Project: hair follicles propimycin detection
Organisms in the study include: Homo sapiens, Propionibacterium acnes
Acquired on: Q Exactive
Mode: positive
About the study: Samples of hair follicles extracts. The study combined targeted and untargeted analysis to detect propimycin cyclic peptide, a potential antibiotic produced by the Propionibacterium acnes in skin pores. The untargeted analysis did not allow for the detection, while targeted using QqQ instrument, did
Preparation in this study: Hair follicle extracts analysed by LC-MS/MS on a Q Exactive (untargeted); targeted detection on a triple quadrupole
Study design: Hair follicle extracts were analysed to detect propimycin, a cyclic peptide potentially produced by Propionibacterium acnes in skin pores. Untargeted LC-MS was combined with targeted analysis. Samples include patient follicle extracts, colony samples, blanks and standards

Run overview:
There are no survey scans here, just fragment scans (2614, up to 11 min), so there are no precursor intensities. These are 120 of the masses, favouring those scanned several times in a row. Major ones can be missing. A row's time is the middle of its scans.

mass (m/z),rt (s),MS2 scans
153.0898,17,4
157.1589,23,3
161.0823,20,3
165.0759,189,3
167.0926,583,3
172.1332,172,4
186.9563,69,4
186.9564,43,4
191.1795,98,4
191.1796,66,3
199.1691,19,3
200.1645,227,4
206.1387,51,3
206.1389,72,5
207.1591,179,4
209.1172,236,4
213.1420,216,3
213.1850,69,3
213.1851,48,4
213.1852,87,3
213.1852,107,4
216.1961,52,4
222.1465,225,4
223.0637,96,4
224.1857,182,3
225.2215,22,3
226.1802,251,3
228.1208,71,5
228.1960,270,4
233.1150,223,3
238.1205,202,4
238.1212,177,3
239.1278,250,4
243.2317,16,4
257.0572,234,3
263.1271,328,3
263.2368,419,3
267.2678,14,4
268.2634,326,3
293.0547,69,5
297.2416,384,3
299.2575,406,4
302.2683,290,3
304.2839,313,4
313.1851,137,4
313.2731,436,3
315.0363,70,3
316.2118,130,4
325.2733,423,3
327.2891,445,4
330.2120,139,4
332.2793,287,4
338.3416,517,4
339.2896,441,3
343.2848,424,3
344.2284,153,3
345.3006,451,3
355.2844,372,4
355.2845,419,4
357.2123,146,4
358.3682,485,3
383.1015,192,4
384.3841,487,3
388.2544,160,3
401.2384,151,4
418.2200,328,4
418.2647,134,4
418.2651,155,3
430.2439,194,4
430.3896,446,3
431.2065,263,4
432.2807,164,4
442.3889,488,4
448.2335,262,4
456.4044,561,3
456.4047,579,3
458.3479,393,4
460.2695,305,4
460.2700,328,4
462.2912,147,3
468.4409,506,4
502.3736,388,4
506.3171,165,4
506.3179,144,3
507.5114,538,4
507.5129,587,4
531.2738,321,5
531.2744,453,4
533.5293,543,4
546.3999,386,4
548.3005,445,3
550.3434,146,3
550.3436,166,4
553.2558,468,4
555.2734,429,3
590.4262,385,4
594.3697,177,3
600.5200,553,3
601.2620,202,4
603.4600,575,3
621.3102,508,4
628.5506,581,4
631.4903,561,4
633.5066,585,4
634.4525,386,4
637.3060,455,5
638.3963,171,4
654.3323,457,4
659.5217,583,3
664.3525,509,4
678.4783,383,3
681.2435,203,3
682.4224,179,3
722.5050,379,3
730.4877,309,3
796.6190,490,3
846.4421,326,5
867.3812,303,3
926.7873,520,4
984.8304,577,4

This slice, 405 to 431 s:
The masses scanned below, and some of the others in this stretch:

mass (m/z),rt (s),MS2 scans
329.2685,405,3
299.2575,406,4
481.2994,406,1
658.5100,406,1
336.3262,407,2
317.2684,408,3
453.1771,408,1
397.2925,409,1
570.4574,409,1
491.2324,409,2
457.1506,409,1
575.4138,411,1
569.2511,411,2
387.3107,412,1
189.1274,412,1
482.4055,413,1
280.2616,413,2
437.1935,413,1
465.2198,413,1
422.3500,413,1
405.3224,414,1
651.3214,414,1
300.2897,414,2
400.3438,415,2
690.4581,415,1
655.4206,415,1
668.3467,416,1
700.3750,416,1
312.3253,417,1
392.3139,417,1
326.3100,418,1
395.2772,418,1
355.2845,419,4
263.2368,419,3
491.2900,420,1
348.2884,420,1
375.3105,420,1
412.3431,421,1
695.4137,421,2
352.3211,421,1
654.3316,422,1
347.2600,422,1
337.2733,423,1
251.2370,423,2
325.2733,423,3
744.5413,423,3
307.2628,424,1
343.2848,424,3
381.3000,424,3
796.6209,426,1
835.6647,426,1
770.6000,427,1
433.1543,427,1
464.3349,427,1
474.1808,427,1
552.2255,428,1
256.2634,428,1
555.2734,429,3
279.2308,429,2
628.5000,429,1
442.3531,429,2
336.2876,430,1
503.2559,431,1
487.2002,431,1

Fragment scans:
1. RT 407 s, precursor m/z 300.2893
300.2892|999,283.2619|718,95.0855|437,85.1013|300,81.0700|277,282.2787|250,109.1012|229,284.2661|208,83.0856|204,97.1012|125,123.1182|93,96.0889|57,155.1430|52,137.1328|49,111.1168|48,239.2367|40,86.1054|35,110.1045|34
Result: C18H38NO2+; most likely C18H37NO2 as [M+H]+. No structure assigned.
Candidates for C18H37NO2 [M+H]+, with the chance of each:
- Palmitoylethanolamide, CCCCCCCCCCCCCCCC(=O)NCCO: 7%
- 2-aminoethyl hexadecanoate, CCCCCCCCCCCCCCCC(=O)OCCN: 3%
- something else: 90%
Peaks:
- 81.0700: C6H9+
- 83.0856: C6H11+
- 85.1013: C6H13+
- 95.0855: C7H11+
- 97.1012: C7H13+
- 109.1012: C8H13+
- 111.1168: C8H15+
- 137.1328: C10H17+
- 155.1430: C10H19O+
- 239.2367: C16H31O+
- 282.2787: C18H36NO+
- 283.2619: C18H35O2+
- 300.2892: precursor

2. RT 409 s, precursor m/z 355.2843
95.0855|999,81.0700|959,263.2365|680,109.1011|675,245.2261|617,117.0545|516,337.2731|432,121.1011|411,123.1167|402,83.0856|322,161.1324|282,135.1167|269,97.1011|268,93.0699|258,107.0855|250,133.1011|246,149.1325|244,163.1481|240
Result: C21H39O4+; most likely C21H38O4 as [M+H]+. No structure assigned.
Peaks:
- 81.0700: C6H9+
- 83.0856: C6H11+
- 93.0699: C7H9+
- 95.0855: C7H11+
- 97.1011: C7H13+
- 107.0855: C8H11+
- 109.1011: C8H13+
- 117.0545: C5H9O3+
- 133.1011: C10H13+
- 135.1167: C10H15+
- 149.1325: C11H17+
- 161.1324: C12H17+
- 163.1481: C12H19+
- 245.2261: C18H29+
- 263.2365: C18H31O+
- 337.2731: C21H37O3+

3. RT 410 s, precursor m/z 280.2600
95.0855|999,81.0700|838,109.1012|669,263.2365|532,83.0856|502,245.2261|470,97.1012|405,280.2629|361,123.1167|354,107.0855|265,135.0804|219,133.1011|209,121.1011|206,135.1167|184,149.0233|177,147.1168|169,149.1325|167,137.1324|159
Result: No confident match or formula.

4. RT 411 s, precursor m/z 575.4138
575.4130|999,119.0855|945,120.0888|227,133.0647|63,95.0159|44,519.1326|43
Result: C29H60NaO9+; most likely C29H60O9 as [M+Na]+. No structure assigned. This ion alone may not settle the call.
Peaks:
- 119.0855: C9H11+
- 133.0647: C9H9O+
- 575.4130: precursor

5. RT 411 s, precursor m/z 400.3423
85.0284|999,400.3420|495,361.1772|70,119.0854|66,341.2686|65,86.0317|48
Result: The ion is C23H46NO4+.
Peaks:
- 85.0284: C4H5O2+
- 119.0854: C9H11+
- 341.2686: C20H37O4+
- 400.3420: precursor

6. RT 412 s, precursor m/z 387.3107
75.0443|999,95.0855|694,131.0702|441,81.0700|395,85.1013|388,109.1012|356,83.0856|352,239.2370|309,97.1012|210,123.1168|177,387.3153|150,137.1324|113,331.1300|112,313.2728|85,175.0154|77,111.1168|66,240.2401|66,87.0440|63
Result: C22H43O5+; most likely C22H42O5 as [M+H]+. No structure assigned.
Candidates for C22H44O6 [M+H-H2O]+, with the chance of each:
- [3-(2,3-dihydroxypropoxy)-2-hydroxypropyl] hexadecanoate, CCCCCCCCCCCCCCCC(=O)OCC(O)COCC(O)CO: 5%
- something else: 95%
Peaks:
- 75.0443: C3H7O2+
- 81.0700: C6H9+
- 83.0856: C6H11+
- 85.1013: C6H13+
- 87.0440: C4H7O2+
- 95.0855: C7H11+
- 97.1012: C7H13+
- 109.1012: C8H13+
- 111.1168: C8H15+
- 131.0702: C6H11O3+
- 137.1324: C10H17+
- 239.2370: C16H31O+
- 313.2728: C19H37O3+

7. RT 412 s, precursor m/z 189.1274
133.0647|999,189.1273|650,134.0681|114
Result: The ion is C13H17O+.
Peaks:
- 133.0647: C9H9O+
- 189.1273: precursor

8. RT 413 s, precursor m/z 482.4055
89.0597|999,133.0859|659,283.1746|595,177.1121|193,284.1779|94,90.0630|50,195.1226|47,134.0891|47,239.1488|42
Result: C25H56NO7+; most likely C25H52O7 as [M+NH4]+. No structure assigned. Class: Organooxygen compounds.
Candidates for C25H52O7 [M+NH4]+, with the chance of each:
- CCCCCCCCCCCCCOCCOCCOCCOCCOCCOCCO: 27%
- CCCCCCCCCCCC(C)OCCOCCOCCOCCOCCOCCO (in silico): 8%
- something else: 65%
Peaks:
- 195.1226: C8H19O5+
- 239.1488: C10H23O6+
- 283.1746: C12H27O7+

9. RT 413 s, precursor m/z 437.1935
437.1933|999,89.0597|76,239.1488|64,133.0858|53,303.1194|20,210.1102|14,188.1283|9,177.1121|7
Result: Tentative composition C24H30NaO6+. This ion alone may not settle the call.
Peaks:
- 239.1488: C10H23O6+
- 303.1194: C15H20NaO5+
- 437.1933: precursor

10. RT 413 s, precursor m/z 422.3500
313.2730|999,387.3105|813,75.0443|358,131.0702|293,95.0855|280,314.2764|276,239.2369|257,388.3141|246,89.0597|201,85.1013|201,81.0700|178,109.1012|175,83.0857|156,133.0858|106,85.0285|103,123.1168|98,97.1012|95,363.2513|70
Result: C22H48NO6+; most likely C22H44O6 as [M+NH4]+. No structure assigned. Class: Glycerolipids.
Candidates for C22H44O6 [M+NH4]+, with the chance of each:
- [3-(2,3-dihydroxypropoxy)-2-hydroxypropyl] hexadecanoate, CCCCCCCCCCCCCCCC(=O)OCC(O)COCC(O)CO: 44%
- CC(C)CCCCCCCCCCCCC(=O)OCC(O)COCC(O)CO: 5%
- [2-(2,3-dihydroxypropoxy)-3-hydroxypropyl] hexadecanoate, CCCCCCCCCCCCCCCC(=O)OCC(CO)OCC(O)CO: 4%
- CCCCCCCCCCCCCCCC(=O)OC(CO)COCC(O)CO (in silico): 3%
- something else: 44%
Peaks:
- 75.0443: C3H7O2+
- 81.0700: C6H9+
- 83.0857: C6H11+
- 85.0285: C4H5O2+
- 85.1013: C6H13+
- 95.0855: C7H11+
- 97.1012: C7H13+
- 109.1012: C8H13+
- 131.0702: C6H11O3+
- 313.2730: C19H37O3+
- 387.3105: C22H43O5+

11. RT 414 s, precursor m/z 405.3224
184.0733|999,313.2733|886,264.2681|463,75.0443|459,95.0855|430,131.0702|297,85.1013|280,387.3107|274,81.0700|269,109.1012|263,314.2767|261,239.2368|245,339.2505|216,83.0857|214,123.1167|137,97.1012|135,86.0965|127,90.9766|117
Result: Elutes with scan 10, and together they fit one molecule, C22H44O6, as [M+NH4]+ there and [M+H]+ here. Without that clue: Precursor loses H2O to 387.3107. Small ions: 131.0702 C6H11O3+, 109.1012 C8H13+, 97.1012 C7H13+, 95.0855 C7H11+, 86.0965 C5H12N+, 85.1013 C6H13+, 83.0857 C6H11+, 81.0700 C6H9+, 75.0443 C3H7O2+.

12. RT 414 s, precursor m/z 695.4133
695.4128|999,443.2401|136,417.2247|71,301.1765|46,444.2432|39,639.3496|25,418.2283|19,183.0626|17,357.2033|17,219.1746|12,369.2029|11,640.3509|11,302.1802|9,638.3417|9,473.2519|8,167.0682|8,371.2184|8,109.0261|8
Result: C39H60NaO9+; most likely C39H60O9 as [M+Na]+. No structure assigned.
Peaks:
- 109.0261: C4H6NaO2+
- 167.0682: C7H12NaO3+
- 183.0626: C7H12NaO4+
- 219.1746: C15H23O+
- 301.1765: C17H26NaO3+
- 357.2033: C20H30NaO4+
- 369.2029: C21H30NaO4+
- 371.2184: C21H32NaO4+
- 417.2247: C22H34NaO6+
- 443.2401: C24H36NaO6+
- 639.3496: C35H52NaO9+
- 695.4128: precursor

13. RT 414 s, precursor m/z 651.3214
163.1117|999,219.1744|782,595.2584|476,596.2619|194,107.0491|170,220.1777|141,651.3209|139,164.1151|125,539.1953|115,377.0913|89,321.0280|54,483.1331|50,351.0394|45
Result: Precursor loses C4H8 to 595.2584. Small ions: 163.1117 C11H15O+.

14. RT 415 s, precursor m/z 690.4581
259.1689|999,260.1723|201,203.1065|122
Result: C39H64NO9+; most likely C39H60O9 as [M+NH4]+. No structure assigned. This ion alone may not settle the call.
Peaks:
- 203.1065: C13H15O2+
- 259.1689: C17H23O2+

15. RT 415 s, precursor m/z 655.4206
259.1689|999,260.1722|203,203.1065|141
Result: Ranked ion formulas (unconfirmed): C40H55N4O4+ 0.09.

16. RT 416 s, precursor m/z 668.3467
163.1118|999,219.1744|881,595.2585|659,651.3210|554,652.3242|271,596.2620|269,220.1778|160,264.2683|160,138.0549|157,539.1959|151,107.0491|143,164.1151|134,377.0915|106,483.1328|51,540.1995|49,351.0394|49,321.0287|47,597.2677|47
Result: Precursor loses NH3 to 651.3210. Small ions: 163.1118 C11H15O+.

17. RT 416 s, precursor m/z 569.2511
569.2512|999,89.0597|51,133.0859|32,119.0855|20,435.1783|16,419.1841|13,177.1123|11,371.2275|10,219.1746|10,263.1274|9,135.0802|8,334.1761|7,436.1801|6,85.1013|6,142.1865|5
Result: Small ions: 133.0859 C6H13O3+, 119.0855 C9H11+, 89.0597 C4H9O2+, 85.1013 C6H13+. Ranked ion formulas (unconfirmed): C28H42O10P+ 0.22.

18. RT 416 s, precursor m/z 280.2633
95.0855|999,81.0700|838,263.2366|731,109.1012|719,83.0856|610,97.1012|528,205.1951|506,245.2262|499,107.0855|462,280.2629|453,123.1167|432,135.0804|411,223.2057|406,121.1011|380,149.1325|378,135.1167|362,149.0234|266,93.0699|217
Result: Likely the lipid FA 18:2 amide (C18H33NO, [M+H]+).
Peaks:
- 81.0700: C6H9+
- 83.0856: C6H11+
- 93.0699: C7H9+
- 95.0855: C7H11+
- 97.1012: C7H13+
- 107.0855: C8H11+
- 109.1012: C8H13+
- 135.0804: C9H11O+
- 135.1167: C10H15+
- 149.1325: C11H17+
- 205.1951: C15H25+
- 223.2057: C15H27O+
- 245.2262: C18H29+
- 263.2366: C18H31O+
- 280.2629: precursor

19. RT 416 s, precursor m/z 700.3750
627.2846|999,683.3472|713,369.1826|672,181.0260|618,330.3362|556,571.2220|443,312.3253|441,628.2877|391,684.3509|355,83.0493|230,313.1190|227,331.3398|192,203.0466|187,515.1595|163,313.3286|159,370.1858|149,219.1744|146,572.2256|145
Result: Precursor loses NH3 to 683.3472. Ranked ion formulas (unconfirmed): C42H49F3N3O3+ 0.84. Under C42H49F3N3O3+: fragments: 683.3472 C42H46F3N2O3+, 627.2846 C38H38F3N2O3+, 571.2220 C34H30F3N2O3+, 515.1595 C30H22F3N2O3+, 369.1826 C24H24F3+, 313.1190 C20H16F3+, 181.0260 C10H4F3+, 83.0493 C5H7O+.

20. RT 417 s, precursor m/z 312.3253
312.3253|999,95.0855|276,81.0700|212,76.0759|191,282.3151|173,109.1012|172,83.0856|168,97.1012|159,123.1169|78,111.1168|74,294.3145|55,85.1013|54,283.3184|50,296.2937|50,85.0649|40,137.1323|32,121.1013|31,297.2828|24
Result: Tentative composition C20H42NO+.
Peaks:
- 76.0759: C3H10NO+
- 81.0700: C6H9+
- 83.0856: C6H11+
- 85.0649: C5H9O+
- 85.1013: C6H13+
- 95.0855: C7H11+
- 97.1012: C7H13+
- 109.1012: C8H13+
- 111.1168: C8H15+
- 137.1323: C10H17+
- 282.3151: C19H40N+
- 294.3145: C20H40N+
- 296.2937: C19H38NO+
- 312.3253: precursor

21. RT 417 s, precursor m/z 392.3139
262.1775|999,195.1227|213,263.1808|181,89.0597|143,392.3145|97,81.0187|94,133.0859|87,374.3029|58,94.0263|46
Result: Tentative composition C22H43NNaO3+.
Peaks:
- 94.0263: C3H5NNaO+
- 262.1775: C14H25NNaO2+
- 374.3029: C22H41NNaO2+
- 392.3145: precursor

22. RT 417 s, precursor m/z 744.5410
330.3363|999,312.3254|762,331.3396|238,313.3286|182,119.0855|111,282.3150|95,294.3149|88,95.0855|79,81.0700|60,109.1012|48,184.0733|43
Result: Ranked ion formulas (unconfirmed): C44H74NO8+ 0.52. The first would be C44H73NO8 as [M+H]+. Under C44H74NO8+: assigned ions: 330.3363 C20H44NO2+, 312.3254 C20H42NO+, 294.3149 C20H40N+, 282.3150 C19H40N+, 119.0855 C9H11+, 109.1012 C8H13+, 95.0855 C7H11+, 81.0700 C6H9+.

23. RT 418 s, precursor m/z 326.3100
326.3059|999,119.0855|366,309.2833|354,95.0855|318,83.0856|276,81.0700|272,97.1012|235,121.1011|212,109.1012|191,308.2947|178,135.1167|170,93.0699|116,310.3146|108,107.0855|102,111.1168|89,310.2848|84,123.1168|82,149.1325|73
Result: Precursor loses NH3 to 309.2833. Small ions: 119.0855 C9H11+, 111.1168 C8H15+, 109.1012 C8H13+, 107.0855 C8H11+, 97.1012 C7H13+, 95.0855 C7H11+, 93.0699 C7H9+, 83.0856 C6H11+, 81.0700 C6H9+.

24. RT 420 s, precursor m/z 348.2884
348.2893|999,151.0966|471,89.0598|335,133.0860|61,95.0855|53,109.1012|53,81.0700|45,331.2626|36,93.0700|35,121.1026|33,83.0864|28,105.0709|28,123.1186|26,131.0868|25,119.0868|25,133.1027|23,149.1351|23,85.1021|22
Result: The ion is C20H39NNaO2+. This ion alone may not settle the call.
Peaks:
- 81.0700: C6H9+
- 83.0864: C6H11+
- 85.1021: C6H13+
- 93.0700: C7H9+
- 95.0855: C7H11+
- 109.1012: C8H13+
- 348.2893: precursor

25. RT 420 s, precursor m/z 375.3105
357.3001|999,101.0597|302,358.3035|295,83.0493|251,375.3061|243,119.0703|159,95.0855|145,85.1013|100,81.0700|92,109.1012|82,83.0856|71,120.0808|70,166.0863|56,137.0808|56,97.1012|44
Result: C21H43O5+; most likely C21H42O5 as [M+H]+. No structure assigned.
Peaks:
- 81.0700: C6H9+
- 83.0493: C5H7O+
- 83.0856: C6H11+
- 85.1013: C6H13+
- 95.0855: C7H11+
- 97.1012: C7H13+
- 101.0597: C5H9O2+
- 109.1012: C8H13+
- 119.0703: C5H11O3+
- 137.0808: C5H13O4+
- 357.3001: C21H41O4+
- 375.3061: precursor

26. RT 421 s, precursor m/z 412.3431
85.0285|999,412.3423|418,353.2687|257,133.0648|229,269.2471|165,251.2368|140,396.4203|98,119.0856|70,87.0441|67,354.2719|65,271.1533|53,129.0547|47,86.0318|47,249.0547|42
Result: Level 3: CAR 17:1 | C24H45NO4 | [M+H]+.
Peaks:
- 85.0285: C4H5O2+
- 87.0441: C4H7O2+
- 119.0856: C9H11+
- 129.0547: C6H9O3+
- 133.0648: C9H9O+
- 251.2368: C17H31O+
- 269.2471: C17H33O2+
- 353.2687: C21H37O4+
- 412.3423: precursor

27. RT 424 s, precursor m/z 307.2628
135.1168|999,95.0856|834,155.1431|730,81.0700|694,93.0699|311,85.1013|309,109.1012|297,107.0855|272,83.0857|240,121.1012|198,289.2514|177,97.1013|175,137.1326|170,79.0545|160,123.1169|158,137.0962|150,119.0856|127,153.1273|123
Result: [M+H]+ of C20H34O2. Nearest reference: FA 20:3; the fit is partial.
Peaks:
- 79.0545: C6H7+
- 81.0700: C6H9+
- 83.0857: C6H11+
- 93.0699: C7H9+
- 95.0856: C7H11+
- 97.1013: C7H13+
- 107.0855: C8H11+
- 109.1012: C8H13+
- 119.0856: C9H11+
- 135.1168: C10H15+
- 137.0962: C9H13O+
- 137.1326: C10H17+
- 153.1273: C10H17O+
- 289.2514: C20H33O+

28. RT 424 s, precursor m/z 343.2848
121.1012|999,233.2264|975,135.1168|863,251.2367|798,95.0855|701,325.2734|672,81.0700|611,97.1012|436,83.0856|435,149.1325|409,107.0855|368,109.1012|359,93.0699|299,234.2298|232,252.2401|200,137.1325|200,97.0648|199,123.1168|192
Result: Lipid MG 17:1 (C20H38O4, [M+H]+); chains and positions are not fixed.
Peaks:
- 81.0700: C6H9+
- 83.0856: C6H11+
- 93.0699: C7H9+
- 95.0855: C7H11+
- 97.0648: C6H9O+
- 97.1012: C7H13+
- 107.0855: C8H11+
- 109.1012: C8H13+
- 135.1168: C10H15+
- 137.1325: C10H17+
- 149.1325: C11H17+
- 233.2264: C17H29+
- 251.2367: C17H31O+
- 325.2734: C20H37O3+

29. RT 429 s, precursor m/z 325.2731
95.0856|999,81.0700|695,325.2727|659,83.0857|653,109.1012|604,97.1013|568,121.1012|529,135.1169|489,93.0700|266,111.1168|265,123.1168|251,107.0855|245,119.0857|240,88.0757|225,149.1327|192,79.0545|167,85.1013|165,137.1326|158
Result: Elutes with scan 28, and the two masses fit one molecule, C20H38O4, as [M+H]+ there and [M+H-H2O]+ here. So this ion is probably C20H37O3+.
Peaks:
- 79.0545: C6H7+
- 81.0700: C6H9+
- 83.0857: C6H11+
- 85.1013: C6H13+
- 93.0700: C7H9+
- 95.0856: C7H11+
- 97.1013: C7H13+
- 107.0855: C8H11+
- 109.1012: C8H13+
- 111.1168: C8H15+
- 119.0857: C9H11+
- 135.1169: C10H15+
- 137.1326: C10H17+
- 149.1327: C11H17+
- 325.2727: precursor

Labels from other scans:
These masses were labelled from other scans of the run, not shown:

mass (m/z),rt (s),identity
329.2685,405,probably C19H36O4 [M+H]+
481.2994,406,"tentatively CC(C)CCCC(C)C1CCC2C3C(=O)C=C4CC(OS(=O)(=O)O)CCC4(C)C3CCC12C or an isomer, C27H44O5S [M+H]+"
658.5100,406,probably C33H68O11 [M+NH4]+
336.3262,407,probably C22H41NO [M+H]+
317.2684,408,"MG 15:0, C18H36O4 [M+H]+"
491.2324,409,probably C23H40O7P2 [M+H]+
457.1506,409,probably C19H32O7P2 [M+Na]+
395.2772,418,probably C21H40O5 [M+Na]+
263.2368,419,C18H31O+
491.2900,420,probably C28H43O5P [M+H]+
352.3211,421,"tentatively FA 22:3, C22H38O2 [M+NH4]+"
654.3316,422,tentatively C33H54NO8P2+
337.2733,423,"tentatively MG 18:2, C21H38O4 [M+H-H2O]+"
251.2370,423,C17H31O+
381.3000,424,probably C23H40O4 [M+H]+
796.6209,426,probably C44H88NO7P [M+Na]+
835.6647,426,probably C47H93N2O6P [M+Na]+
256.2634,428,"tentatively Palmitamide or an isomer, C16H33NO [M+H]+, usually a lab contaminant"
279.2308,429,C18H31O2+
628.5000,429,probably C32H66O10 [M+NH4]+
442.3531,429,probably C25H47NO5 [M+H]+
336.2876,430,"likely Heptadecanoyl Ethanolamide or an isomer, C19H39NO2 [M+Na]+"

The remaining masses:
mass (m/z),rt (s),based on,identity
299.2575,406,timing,probably [M+H-H2O]+ of the molecule that gives 317.2684 (MG 15:0)
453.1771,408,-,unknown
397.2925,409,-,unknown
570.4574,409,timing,probably [M+NH4]+ of the molecule that gives 575.4138 (C29H60O9)
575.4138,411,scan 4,probably C29H60O9 [M+Na]+
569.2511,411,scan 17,unknown
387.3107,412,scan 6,probably C22H42O5 [M+H]+
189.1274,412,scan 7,C13H17O+
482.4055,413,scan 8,probably C25H52O7 [M+NH4]+
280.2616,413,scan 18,"likely FA 18:2 amide, C18H33NO [M+H]+"
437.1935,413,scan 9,tentatively C24H30NaO6+
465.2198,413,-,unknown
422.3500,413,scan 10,probably C22H44O6 [M+NH4]+
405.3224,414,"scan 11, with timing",probably [M+H]+ of the molecule that gives 422.3500 (C22H44O6)
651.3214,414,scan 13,unknown
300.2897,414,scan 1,probably C18H37NO2 [M+H]+
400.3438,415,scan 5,C23H46NO4+
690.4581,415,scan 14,probably C39H60O9 [M+NH4]+
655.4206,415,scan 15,unknown
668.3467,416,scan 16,unknown
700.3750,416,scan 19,unknown
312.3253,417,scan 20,tentatively C20H42NO+
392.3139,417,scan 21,tentatively C22H43NNaO3+
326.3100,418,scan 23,unknown
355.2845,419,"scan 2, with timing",probably [M+H]+ of the molecule that gives 337.2733 (tentatively MG 18:2)
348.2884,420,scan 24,probably C20H39NNaO2+
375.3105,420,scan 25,probably C21H42O5 [M+H]+
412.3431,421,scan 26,"CAR 17:1, C24H45NO4 [M+H]+"
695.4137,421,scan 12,probably C39H60O9 [M+Na]+
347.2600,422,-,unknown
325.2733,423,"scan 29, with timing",probably [M+H-H2O]+ of the molecule that gives 343.2848 (MG 17:1)
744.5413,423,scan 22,unknown
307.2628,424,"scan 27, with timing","tentatively FA 20:3 or an isomer, C20H34O2 [M+H]+, though it may just be [M+H-2H2O]+ of the molecule that gives 343.2848 (MG 17:1)"
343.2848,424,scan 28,"MG 17:1, C20H38O4 [M+H]+"
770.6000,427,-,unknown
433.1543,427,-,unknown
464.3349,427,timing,probably [M+Na]+ of the molecule that gives 442.3531 (C25H47NO5)
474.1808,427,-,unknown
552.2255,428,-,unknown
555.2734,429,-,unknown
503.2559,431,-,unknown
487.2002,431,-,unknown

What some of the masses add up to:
- At 408 s, 2 masses probably come from one molecule, MG 15:0 (C18H36O4): 317.2684 [M+H]+ and 299.2575 [M+H-H2O]+.
- At 411 s, 2 masses probably come from one molecule, C29H60O9: 575.4138 [M+Na]+ and 570.4574 [M+NH4]+.
- At 413 s, 2 masses probably come from one molecule, C22H44O6: 422.3500 [M+NH4]+ and 405.3224 [M+H]+.
- At 423 s, 2 masses probably come from one molecule, tentatively MG 18:2 (C21H38O4): 337.2733 [M+H-H2O]+ and 355.2845 [M+H]+.
- At 424 s, 2 masses probably come from one molecule, MG 17:1 (C20H38O4): 343.2848 [M+H]+ and 325.2733 [M+H-H2O]+.
- At 429 s, 2 masses probably come from one molecule, C25H47NO5: 442.3531 [M+H]+ and 464.3349 [M+Na]+.